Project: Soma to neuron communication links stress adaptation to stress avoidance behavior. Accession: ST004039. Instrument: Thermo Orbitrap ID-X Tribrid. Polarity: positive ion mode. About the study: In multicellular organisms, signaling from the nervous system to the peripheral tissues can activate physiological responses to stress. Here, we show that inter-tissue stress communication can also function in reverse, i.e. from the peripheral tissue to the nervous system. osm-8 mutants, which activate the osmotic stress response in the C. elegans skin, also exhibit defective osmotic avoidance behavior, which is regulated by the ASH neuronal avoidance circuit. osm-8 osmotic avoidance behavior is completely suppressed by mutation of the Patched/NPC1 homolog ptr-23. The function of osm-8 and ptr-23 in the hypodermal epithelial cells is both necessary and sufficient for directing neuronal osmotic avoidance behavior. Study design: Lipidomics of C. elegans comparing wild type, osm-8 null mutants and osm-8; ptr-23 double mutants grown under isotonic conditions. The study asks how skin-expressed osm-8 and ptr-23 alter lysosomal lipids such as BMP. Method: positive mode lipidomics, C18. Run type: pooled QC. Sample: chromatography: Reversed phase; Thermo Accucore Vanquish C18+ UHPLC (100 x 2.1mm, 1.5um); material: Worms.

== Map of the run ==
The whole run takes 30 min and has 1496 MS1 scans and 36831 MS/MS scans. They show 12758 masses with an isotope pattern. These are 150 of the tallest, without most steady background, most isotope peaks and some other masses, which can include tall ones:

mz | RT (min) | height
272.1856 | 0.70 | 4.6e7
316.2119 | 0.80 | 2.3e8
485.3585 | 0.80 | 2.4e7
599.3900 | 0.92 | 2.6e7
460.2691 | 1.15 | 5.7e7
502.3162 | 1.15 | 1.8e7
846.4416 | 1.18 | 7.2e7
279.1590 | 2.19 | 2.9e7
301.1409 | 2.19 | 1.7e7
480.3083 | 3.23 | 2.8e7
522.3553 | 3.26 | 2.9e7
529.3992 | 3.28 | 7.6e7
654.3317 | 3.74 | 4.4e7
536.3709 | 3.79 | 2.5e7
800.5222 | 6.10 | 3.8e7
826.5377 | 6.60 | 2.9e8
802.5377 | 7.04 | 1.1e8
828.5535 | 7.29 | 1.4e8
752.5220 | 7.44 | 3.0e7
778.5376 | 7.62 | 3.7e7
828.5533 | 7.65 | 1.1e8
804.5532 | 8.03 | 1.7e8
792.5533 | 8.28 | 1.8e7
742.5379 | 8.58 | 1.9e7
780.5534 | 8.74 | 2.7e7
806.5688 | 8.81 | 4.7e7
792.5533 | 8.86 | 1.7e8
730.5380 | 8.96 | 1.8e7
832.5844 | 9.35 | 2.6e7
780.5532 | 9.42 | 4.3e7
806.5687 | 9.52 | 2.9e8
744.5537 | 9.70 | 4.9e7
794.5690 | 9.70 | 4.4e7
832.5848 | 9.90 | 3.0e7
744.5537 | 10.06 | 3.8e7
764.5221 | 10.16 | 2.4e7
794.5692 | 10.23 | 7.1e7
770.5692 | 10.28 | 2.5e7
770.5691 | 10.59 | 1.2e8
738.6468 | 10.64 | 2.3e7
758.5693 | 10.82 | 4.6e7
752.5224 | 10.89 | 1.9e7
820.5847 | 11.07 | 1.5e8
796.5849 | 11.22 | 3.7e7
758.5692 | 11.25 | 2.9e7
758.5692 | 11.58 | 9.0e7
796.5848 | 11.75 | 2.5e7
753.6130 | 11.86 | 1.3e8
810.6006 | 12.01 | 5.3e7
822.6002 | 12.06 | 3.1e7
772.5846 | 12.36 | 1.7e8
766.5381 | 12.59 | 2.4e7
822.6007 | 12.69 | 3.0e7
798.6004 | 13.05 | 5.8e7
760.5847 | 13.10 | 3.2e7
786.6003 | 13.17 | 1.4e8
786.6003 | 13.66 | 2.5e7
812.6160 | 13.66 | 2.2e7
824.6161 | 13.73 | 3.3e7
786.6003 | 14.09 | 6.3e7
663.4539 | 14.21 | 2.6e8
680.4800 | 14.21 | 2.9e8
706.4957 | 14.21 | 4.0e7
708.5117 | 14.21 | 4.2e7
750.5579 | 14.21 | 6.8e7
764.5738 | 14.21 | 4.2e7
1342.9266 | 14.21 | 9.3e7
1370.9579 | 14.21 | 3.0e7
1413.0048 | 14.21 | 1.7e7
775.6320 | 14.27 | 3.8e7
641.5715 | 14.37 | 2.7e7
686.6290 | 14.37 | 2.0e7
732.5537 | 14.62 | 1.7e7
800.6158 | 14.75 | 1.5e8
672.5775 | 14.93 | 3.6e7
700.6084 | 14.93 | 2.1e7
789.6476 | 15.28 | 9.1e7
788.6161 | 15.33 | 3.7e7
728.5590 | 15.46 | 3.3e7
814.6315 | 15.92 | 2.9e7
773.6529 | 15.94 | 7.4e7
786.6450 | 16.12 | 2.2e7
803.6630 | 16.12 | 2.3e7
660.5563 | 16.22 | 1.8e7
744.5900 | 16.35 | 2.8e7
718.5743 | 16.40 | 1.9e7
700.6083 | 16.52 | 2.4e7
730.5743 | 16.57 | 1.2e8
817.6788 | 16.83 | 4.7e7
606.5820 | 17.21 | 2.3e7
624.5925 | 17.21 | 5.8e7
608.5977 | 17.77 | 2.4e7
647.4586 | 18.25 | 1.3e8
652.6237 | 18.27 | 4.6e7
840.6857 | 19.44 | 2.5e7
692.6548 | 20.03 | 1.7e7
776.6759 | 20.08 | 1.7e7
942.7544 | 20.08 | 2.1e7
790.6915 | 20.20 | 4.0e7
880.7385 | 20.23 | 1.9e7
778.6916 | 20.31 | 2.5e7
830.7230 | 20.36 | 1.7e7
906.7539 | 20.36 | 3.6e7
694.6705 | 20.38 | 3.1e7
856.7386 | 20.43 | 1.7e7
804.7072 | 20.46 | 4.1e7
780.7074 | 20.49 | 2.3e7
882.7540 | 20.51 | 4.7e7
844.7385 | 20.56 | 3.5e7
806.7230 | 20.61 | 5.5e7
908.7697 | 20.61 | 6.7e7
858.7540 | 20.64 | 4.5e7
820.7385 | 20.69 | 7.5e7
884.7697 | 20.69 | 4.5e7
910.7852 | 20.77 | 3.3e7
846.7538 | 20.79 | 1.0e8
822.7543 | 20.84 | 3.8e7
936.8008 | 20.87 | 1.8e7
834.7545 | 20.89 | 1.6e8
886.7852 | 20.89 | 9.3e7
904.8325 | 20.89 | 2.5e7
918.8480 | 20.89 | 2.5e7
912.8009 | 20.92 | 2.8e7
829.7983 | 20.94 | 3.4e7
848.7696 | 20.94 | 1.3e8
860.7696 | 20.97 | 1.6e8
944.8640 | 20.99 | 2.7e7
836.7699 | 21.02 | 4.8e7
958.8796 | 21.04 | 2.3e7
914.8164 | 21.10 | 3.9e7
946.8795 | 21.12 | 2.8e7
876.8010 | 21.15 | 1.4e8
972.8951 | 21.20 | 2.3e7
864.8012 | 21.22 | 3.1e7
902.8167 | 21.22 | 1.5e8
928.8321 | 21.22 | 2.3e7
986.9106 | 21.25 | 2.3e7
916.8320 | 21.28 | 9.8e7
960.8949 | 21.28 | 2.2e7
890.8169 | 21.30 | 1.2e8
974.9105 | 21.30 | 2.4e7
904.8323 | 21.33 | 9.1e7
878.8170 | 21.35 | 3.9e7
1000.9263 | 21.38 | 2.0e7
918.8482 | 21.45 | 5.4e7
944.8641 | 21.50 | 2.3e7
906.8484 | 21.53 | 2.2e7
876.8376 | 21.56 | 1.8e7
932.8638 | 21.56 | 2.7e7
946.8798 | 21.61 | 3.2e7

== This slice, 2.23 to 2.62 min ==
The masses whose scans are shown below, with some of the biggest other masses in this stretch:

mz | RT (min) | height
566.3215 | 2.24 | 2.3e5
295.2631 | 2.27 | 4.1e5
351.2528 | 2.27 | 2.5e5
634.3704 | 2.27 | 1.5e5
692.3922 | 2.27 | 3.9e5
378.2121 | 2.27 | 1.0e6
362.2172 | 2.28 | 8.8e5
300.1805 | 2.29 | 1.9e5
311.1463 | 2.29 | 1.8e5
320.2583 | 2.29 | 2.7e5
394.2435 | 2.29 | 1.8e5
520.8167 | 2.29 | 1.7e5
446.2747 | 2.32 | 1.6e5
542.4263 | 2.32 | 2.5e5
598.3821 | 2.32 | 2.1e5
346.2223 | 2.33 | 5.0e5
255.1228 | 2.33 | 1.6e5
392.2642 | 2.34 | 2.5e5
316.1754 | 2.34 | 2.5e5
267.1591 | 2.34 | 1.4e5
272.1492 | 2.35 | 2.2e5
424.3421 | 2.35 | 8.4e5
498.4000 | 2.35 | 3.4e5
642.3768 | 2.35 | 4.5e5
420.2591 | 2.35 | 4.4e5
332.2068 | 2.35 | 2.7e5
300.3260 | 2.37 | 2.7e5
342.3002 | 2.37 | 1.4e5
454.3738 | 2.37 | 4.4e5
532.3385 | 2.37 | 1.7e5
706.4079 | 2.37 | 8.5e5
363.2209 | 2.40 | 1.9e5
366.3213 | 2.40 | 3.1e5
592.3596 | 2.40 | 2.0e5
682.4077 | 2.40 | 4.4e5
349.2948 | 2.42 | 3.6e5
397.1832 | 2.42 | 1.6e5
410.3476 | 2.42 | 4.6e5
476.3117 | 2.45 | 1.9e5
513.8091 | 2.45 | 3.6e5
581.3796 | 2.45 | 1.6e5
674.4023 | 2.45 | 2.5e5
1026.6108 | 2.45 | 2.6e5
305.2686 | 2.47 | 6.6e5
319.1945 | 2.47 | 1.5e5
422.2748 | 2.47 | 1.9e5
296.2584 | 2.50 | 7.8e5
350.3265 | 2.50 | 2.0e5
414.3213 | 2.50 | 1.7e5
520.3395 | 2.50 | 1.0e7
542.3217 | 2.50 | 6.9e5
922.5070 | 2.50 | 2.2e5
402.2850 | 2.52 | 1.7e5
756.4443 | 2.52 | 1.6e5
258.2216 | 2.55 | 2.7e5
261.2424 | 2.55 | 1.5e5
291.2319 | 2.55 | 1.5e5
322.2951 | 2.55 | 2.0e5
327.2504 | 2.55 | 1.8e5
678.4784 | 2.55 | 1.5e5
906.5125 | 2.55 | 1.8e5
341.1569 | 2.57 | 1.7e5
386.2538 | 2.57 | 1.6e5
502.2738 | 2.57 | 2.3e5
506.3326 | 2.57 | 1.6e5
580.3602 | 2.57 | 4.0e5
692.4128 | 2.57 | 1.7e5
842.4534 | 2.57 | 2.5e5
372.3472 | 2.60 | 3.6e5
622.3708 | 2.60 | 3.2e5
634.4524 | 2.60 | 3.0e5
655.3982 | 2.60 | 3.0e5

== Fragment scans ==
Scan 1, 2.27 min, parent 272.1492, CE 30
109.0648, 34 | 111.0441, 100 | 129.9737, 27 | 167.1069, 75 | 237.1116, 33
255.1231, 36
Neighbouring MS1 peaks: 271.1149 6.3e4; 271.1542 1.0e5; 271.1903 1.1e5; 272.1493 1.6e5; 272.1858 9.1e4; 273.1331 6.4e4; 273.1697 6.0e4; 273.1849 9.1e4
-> C13H22NO5+; most likely C13H18O5 as [M+NH4]+. No structure assigned.
Peaks:
- 109.0648: C7H9O+
- 111.0441: C6H7O2+
- 167.1069: C10H15O2+
- 237.1116: C13H17O4+ loss of H2O + NH3
- 255.1231: C13H19O5+ loss of NH3

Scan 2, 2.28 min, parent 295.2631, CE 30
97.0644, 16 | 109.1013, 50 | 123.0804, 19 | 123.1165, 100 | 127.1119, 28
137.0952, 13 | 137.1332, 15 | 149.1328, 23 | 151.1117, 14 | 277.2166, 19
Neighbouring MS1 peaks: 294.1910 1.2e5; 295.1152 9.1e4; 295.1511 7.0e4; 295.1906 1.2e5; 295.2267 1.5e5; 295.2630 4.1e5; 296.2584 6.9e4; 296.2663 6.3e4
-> The ion is C19H35O2+.
Peaks:
- 97.0644: C6H9O+
- 109.1013: C8H13+
- 123.0804: C8H11O+
- 123.1165: C9H15+
- 127.1119: C8H15O+
- 137.0952: C9H13O+
- 137.1332: C10H17+
- 149.1328: C11H17+
- 151.1117: C10H15O+

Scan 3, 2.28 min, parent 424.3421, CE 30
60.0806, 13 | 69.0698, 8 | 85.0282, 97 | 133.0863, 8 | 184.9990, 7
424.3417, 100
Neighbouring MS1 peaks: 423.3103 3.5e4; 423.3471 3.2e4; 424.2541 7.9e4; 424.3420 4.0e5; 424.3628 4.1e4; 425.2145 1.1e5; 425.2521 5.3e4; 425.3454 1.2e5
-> The ion is C25H46NO4+. Class: Fatty Acyls.
Peaks:
- 60.0806: C3H10N+
- 69.0698: C5H9+
- 85.0282: C4H5O2+
- 424.3417: C25H46NO4+ precursor

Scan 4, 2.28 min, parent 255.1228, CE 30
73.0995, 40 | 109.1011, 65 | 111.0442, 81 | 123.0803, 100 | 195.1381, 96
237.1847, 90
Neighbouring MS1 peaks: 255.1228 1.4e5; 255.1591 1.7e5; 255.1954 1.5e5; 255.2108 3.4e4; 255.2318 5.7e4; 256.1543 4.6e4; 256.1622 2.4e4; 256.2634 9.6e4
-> Ion formula probably C13H19O5+. This scan alone may not settle the call. The spectrum may be mixed.
Peaks:
- 109.1011: C8H13+
- 111.0442: C6H7O2+
- 123.0803: C8H11O+

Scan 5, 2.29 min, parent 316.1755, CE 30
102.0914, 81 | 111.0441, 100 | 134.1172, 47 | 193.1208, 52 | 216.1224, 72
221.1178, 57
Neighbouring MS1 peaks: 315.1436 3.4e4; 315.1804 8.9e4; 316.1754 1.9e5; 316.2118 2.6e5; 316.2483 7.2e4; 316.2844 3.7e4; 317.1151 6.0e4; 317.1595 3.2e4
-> Ion formula probably C15H26NO6+. The spectrum may be mixed.
Peaks:
- 102.0914: C5H12NO+
- 111.0441: C6H7O2+
- 134.1172: C6H16NO2+
- 216.1224: C10H18NO4+
- 221.1178: C13H17O3+

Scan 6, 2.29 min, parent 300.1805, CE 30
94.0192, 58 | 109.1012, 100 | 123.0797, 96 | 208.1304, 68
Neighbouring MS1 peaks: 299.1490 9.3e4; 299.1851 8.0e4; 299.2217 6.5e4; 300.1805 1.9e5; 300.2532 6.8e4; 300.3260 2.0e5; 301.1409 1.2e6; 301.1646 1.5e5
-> Ion formula probably C15H26NO5+. The spectrum may be mixed.
Peaks:
- 109.1012: C8H13+
- 123.0797: C8H11O+

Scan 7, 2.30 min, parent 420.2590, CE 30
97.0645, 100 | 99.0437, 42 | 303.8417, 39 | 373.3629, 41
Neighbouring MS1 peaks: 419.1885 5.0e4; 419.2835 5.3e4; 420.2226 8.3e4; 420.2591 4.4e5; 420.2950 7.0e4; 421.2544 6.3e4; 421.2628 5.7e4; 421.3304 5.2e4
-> Ion formula probably C20H38NO8+. This scan alone may not settle the call.
Peaks:
- 97.0645: C6H9O+
- 99.0437: C5H7O2+

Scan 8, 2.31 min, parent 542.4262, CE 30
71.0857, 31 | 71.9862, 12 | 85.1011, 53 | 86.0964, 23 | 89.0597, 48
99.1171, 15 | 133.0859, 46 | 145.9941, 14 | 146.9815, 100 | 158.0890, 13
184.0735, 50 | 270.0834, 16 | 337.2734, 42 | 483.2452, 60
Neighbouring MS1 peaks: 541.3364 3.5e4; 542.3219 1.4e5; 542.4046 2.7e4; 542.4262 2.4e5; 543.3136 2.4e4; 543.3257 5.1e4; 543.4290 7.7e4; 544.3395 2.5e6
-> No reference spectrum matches. No formula scored well. Fragments with one fitting formula: 133.0859 C6H13O3+, 99.1171 C7H15+, 89.0597 C4H9O2+, 86.0964 C5H12N+, 85.1011 C6H13+, 71.0857 C5H11+. Possible markers: 133.0859 (polyethylene glycol unit), 89.0597 (polyethylene glycol unit).

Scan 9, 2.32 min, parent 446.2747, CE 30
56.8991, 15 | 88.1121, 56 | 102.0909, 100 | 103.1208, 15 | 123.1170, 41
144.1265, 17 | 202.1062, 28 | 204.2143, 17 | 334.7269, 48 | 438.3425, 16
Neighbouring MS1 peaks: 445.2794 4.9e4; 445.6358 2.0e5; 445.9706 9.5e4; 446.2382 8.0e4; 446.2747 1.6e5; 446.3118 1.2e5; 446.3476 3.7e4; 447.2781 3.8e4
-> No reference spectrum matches. No formula scored well. Fragments with one fitting formula: 123.1170 C9H15+, 102.0909 C5H12NO+, 88.1121 C5H14N+. The spectrum may be mixed.

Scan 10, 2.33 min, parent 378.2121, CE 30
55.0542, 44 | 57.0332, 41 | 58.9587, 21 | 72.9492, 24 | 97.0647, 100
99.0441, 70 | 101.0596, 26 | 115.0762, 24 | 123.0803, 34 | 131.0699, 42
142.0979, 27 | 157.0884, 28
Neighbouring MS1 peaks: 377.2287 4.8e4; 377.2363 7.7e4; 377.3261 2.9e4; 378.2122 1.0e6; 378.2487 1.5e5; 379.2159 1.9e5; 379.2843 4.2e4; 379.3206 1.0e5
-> The ion is C17H32NO8+.
Peaks:
- 55.0542: C4H7+
- 57.0332: C3H5O+
- 97.0647: C6H9O+
- 99.0441: C5H7O2+
- 101.0596: C5H9O2+
- 123.0803: C8H11O+
- 131.0699: C6H11O3+
- 157.0884: C11H11N+•

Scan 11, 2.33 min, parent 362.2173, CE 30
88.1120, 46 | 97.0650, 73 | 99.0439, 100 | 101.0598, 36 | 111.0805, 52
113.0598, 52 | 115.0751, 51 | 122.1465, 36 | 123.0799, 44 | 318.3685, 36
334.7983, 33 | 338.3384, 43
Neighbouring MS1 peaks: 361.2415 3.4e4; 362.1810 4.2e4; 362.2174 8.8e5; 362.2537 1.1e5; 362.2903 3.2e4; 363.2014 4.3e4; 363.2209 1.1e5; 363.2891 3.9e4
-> The ion is C17H32NO7+.
Peaks:
- 97.0650: C6H9O+
- 99.0439: C5H7O2+
- 101.0598: C5H9O2+
- 111.0805: C7H11O+
- 113.0598: C6H9O2+
- 115.0751: C6H11O2+
- 123.0799: C8H11O+

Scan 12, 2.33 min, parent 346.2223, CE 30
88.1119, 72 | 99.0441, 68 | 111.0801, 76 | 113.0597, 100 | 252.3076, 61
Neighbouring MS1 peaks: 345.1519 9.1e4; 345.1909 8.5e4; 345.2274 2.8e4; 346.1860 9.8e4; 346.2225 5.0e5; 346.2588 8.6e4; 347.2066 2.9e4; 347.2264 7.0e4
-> The ion is C17H32NO6+.
Peaks:
- 88.1119: C5H14N+
- 99.0441: C5H7O2+
- 111.0801: C7H11O+
- 113.0597: C6H9O2+

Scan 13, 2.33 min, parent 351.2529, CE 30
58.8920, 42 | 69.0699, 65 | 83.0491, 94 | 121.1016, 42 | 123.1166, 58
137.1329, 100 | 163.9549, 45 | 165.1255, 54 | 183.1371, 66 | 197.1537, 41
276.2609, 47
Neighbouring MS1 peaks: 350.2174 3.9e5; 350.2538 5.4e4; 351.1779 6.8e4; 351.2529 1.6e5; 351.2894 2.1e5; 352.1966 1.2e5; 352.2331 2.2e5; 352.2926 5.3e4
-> The ion is C21H35O4+.
Peaks:
- 69.0699: C5H9+
- 83.0491: C5H7O+
- 121.1016: C9H13+
- 123.1166: C9H15+
- 137.1329: C10H17+
- 183.1371: C11H19O2+
- 197.1537: C12H21O2+

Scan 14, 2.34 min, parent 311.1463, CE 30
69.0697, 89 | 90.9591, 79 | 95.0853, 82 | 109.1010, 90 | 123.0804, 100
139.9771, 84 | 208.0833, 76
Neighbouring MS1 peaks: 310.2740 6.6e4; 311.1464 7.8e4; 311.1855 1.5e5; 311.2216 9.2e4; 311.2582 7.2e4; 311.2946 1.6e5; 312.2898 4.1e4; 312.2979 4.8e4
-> The ion is C14H24NaO6+. This ion alone may not settle the call.
Peaks:
- 69.0697: C5H9+
- 95.0853: C7H11+
- 109.1010: C8H13+
- 123.0804: C8H11O+

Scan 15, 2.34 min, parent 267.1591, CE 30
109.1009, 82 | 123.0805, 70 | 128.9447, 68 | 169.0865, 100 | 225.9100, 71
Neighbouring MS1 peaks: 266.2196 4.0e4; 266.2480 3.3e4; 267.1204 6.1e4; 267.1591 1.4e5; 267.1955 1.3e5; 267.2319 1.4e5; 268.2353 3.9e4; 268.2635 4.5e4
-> The ion is C15H23O4+.
Peaks:
- 109.1009: C8H13+
- 123.0805: C8H11O+
- 169.0865: C9H13O3+ loss of C6H10O

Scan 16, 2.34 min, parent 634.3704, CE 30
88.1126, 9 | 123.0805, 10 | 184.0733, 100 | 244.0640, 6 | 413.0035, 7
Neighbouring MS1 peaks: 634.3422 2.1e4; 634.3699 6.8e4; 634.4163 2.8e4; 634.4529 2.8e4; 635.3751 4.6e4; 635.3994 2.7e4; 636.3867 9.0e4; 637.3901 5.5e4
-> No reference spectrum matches. Candidate ion formulas, none certain: C31H57NO10P+ 0.20; C33H57KNO8+ 0.09. Fragments with one fitting formula: 123.0805 C8H11O+. The spectrum may be mixed.

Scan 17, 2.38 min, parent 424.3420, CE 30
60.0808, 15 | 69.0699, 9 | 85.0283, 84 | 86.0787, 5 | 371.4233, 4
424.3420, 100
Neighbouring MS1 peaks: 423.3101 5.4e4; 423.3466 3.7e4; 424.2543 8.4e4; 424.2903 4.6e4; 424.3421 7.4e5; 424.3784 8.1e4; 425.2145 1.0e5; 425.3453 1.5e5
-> The ion is C25H46NO4+. Class: Fatty Acyls.
Peaks:
- 60.0808: C3H10N+
- 69.0699: C5H9+
- 85.0283: C4H5O2+
- 424.3420: C25H46NO4+ precursor

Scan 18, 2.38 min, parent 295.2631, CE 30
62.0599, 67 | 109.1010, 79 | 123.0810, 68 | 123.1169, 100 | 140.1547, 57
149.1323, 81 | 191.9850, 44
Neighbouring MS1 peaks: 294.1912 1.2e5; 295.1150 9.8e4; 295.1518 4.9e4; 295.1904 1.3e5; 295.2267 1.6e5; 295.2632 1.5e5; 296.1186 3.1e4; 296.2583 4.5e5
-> The ion is C19H35O2+.
Peaks:
- 109.1010: C8H13+
- 123.0810: C8H11O+
- 123.1169: C9H15+
- 149.1323: C11H17+

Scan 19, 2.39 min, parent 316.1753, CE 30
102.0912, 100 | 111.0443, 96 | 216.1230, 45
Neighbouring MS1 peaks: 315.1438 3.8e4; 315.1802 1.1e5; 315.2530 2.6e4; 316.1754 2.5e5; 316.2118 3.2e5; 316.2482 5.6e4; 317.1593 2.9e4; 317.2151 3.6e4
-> Ion formula probably C15H26NO6+. The spectrum may be mixed.
Peaks:
- 102.0912: C5H12NO+
- 111.0443: C6H7O2+
- 216.1230: C10H18NO4+

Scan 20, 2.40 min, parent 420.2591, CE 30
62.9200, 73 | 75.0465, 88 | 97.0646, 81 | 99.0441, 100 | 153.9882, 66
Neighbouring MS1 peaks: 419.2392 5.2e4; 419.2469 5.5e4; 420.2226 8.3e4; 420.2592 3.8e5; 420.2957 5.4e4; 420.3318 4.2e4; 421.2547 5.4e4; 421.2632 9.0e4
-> Ion formula probably C20H38NO8+. This scan alone may not settle the call.

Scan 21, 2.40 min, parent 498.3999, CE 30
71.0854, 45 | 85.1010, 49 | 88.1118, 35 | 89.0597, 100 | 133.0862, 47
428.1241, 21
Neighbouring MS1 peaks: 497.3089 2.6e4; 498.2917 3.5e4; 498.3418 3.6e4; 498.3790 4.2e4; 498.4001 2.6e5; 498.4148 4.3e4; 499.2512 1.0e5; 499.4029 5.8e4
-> Ion formula probably C25H56NO8+. Class: Organooxygen compounds.
Peaks:
- 71.0854: C5H11+
- 85.1010: C6H13+
- 89.0597: C4H9O2+
- 133.0862: C6H13O3+

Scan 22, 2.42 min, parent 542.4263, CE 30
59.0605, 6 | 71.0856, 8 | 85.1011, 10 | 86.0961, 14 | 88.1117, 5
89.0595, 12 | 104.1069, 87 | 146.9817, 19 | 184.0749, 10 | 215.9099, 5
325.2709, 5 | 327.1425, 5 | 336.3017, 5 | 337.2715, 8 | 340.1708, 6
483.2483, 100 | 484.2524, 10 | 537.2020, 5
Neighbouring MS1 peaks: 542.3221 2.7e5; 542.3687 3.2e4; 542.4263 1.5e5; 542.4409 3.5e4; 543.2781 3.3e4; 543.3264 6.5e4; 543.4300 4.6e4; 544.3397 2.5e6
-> The ion is C27H60NO9+. This scan alone may not settle the call. The spectrum may be mixed.

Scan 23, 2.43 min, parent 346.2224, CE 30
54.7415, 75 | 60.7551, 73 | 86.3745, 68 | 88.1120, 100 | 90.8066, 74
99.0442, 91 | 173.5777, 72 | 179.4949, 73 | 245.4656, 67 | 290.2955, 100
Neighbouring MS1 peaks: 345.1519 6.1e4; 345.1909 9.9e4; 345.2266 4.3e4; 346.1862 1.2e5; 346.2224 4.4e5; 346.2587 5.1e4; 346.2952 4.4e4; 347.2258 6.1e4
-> Ion formula probably C17H32NO6+. This scan alone may not settle the call. Much of the strong signal is not assigned to this ion.

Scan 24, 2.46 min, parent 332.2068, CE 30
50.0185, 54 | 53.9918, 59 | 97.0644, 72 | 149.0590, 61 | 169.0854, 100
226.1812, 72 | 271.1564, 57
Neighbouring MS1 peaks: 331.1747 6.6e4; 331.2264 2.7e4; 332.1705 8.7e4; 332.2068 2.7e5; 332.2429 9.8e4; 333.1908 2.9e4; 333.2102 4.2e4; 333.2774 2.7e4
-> Ion formula probably C16H30NO6+. This scan alone may not settle the call.

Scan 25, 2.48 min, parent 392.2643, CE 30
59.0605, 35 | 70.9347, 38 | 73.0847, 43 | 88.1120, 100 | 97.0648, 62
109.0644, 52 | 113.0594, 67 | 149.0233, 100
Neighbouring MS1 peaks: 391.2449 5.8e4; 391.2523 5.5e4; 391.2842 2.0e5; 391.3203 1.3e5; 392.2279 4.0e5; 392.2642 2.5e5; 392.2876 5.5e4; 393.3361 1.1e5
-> Ion formula probably C19H38NO7+. This ion alone may not settle the call. The spectrum may be mixed.
Peaks:
- 88.1120: C5H14N+
- 97.0648: C6H9O+
- 109.0644: C7H9O+
- 113.0594: C6H9O2+
- 149.0233: C8H5O3+

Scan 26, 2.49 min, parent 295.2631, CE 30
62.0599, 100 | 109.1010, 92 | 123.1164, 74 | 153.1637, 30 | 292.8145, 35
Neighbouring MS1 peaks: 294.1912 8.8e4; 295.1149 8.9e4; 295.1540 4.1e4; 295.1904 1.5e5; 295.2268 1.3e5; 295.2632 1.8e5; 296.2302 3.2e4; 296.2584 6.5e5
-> Ion formula probably C19H35O2+. The spectrum may be mixed.
Peaks:
- 109.1010: C8H13+
- 123.1164: C9H15+
- 153.1637: C11H21+

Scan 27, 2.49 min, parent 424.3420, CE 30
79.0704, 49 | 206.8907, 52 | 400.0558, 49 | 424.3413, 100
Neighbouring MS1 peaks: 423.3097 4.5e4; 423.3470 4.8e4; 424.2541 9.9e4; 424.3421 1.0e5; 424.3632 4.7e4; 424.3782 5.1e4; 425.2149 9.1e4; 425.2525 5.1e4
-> Ion formula probably C25H46NO4+. This scan alone may not settle the call. Much of the strong signal is not assigned to this ion. The spectrum may be mixed.

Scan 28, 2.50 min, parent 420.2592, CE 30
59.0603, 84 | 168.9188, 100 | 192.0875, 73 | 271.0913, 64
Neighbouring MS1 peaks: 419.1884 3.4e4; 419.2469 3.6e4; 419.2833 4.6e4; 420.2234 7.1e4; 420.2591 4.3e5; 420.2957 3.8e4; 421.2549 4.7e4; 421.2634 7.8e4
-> Ion formula probably C20H38NO8+. This scan alone may not settle the call. Much of the strong signal is not assigned to this ion.

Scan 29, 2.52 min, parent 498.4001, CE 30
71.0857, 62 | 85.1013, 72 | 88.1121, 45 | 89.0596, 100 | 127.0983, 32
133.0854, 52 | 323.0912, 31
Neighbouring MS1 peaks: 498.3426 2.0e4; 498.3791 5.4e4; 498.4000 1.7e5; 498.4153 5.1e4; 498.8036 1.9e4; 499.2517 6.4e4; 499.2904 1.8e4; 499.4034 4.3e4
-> Ion formula probably C25H56NO8+. Class: Organooxygen compounds.
Peaks:
- 71.0857: C5H11+
- 85.1013: C6H13+
- 89.0596: C4H9O2+
- 133.0854: C6H13O3+

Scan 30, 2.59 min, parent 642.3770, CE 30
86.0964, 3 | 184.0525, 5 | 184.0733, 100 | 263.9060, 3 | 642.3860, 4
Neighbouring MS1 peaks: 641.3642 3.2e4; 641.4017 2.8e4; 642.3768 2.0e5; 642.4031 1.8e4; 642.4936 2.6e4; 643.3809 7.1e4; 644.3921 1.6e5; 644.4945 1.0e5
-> Ion formula probably C33H57NO9P+. This scan alone may not settle the call.
Peaks:
- 184.0733: C5H15NO4P+

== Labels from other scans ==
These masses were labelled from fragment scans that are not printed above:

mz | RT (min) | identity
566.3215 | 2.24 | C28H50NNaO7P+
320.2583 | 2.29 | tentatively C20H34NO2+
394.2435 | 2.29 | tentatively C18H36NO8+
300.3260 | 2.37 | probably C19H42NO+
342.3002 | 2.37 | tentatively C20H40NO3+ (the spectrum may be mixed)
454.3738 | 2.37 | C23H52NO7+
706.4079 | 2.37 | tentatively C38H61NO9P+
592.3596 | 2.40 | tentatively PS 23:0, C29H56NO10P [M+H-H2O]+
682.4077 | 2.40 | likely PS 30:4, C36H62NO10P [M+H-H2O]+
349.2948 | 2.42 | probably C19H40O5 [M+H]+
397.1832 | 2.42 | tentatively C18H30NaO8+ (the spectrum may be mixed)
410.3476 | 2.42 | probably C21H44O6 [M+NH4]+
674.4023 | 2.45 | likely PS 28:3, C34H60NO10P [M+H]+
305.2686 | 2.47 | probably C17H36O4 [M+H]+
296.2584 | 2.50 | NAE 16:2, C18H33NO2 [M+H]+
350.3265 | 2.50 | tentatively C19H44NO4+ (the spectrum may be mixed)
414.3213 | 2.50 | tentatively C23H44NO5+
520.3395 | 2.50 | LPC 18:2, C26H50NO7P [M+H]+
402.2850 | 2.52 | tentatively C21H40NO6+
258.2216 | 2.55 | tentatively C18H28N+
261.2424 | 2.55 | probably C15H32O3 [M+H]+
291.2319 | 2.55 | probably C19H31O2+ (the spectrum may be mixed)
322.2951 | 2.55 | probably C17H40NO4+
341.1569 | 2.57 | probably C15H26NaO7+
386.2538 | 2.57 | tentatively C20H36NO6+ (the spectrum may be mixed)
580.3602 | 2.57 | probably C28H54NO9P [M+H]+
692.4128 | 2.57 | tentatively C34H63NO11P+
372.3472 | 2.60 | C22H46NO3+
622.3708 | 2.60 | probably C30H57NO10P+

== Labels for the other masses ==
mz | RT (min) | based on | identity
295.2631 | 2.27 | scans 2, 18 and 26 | C19H35O2+
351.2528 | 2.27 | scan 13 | C21H35O4+
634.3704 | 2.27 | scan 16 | unlabelled
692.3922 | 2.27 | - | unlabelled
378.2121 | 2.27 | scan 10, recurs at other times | C17H32NO8+ (perhaps background, or a peak's tail)
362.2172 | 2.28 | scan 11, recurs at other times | C17H32NO7+ (perhaps background, or a peak's tail)
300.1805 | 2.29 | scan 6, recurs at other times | tentatively C15H26NO5+ (the spectrum may be mixed) (perhaps background, or a peak's tail)
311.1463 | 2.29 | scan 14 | probably C14H24NaO6+
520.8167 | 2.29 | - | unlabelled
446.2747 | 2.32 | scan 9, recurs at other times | unlabelled (perhaps background, or a peak's tail)
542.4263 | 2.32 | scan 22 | probably C27H60NO9+ (the spectrum may be mixed)
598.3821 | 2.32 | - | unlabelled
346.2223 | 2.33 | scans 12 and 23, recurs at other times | C17H32NO6+ (perhaps background, or a peak's tail)
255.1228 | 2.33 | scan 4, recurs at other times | tentatively C13H19O5+ (the spectrum may be mixed) (perhaps background, or a peak's tail)
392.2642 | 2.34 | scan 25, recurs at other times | tentatively C19H38NO7+ (the spectrum may be mixed) (perhaps background, or a peak's tail)
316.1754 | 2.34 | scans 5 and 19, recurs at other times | tentatively C15H26NO6+ (the spectrum may be mixed) (perhaps background, or a peak's tail)
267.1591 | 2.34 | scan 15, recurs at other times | C15H23O4+ (perhaps background, or a peak's tail)
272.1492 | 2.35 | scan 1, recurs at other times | probably C13H18O5 [M+NH4]+ (perhaps background, or a peak's tail)
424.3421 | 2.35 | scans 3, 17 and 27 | C25H46NO4+
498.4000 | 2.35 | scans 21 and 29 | tentatively C25H56NO8+
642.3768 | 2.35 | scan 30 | tentatively C33H57NO9P+
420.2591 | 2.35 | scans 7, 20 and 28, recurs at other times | tentatively C20H38NO8+ (perhaps background, or a peak's tail)
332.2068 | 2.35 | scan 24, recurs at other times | tentatively C16H30NO6+ (perhaps background, or a peak's tail)
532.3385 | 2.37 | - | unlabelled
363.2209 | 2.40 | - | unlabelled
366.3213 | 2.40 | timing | probably [M+NH4]+ of the molecule that gives 349.2948 (C19H40O5)
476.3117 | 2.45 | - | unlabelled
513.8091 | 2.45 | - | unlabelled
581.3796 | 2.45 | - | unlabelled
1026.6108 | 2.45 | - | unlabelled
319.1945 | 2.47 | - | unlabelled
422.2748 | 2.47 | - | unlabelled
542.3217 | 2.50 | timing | probably [M+Na]+ of the molecule that gives 520.3395 (LPC 18:2)
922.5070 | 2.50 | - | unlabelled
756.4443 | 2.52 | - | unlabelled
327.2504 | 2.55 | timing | probably [M+Na]+ of the molecule that gives 305.2686 (C17H36O4)
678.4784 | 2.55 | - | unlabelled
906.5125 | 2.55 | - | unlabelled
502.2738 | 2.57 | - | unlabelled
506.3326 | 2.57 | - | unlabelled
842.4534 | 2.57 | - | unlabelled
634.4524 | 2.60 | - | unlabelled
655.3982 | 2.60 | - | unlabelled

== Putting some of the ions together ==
- At 2.42 min, 2 masses probably come from one molecule, C19H40O5: 349.2948 [M+H]+ and 366.3213 [M+NH4]+.
- At 2.47 min, 2 masses probably come from one molecule, C17H36O4: 305.2686 [M+H]+ and 327.2504 [M+Na]+.
- At 2.50 min, 2 masses probably come from one molecule, LPC 18:2 (C26H50NO7P): 520.3395 [M+H]+ and 542.3217 [M+Na]+.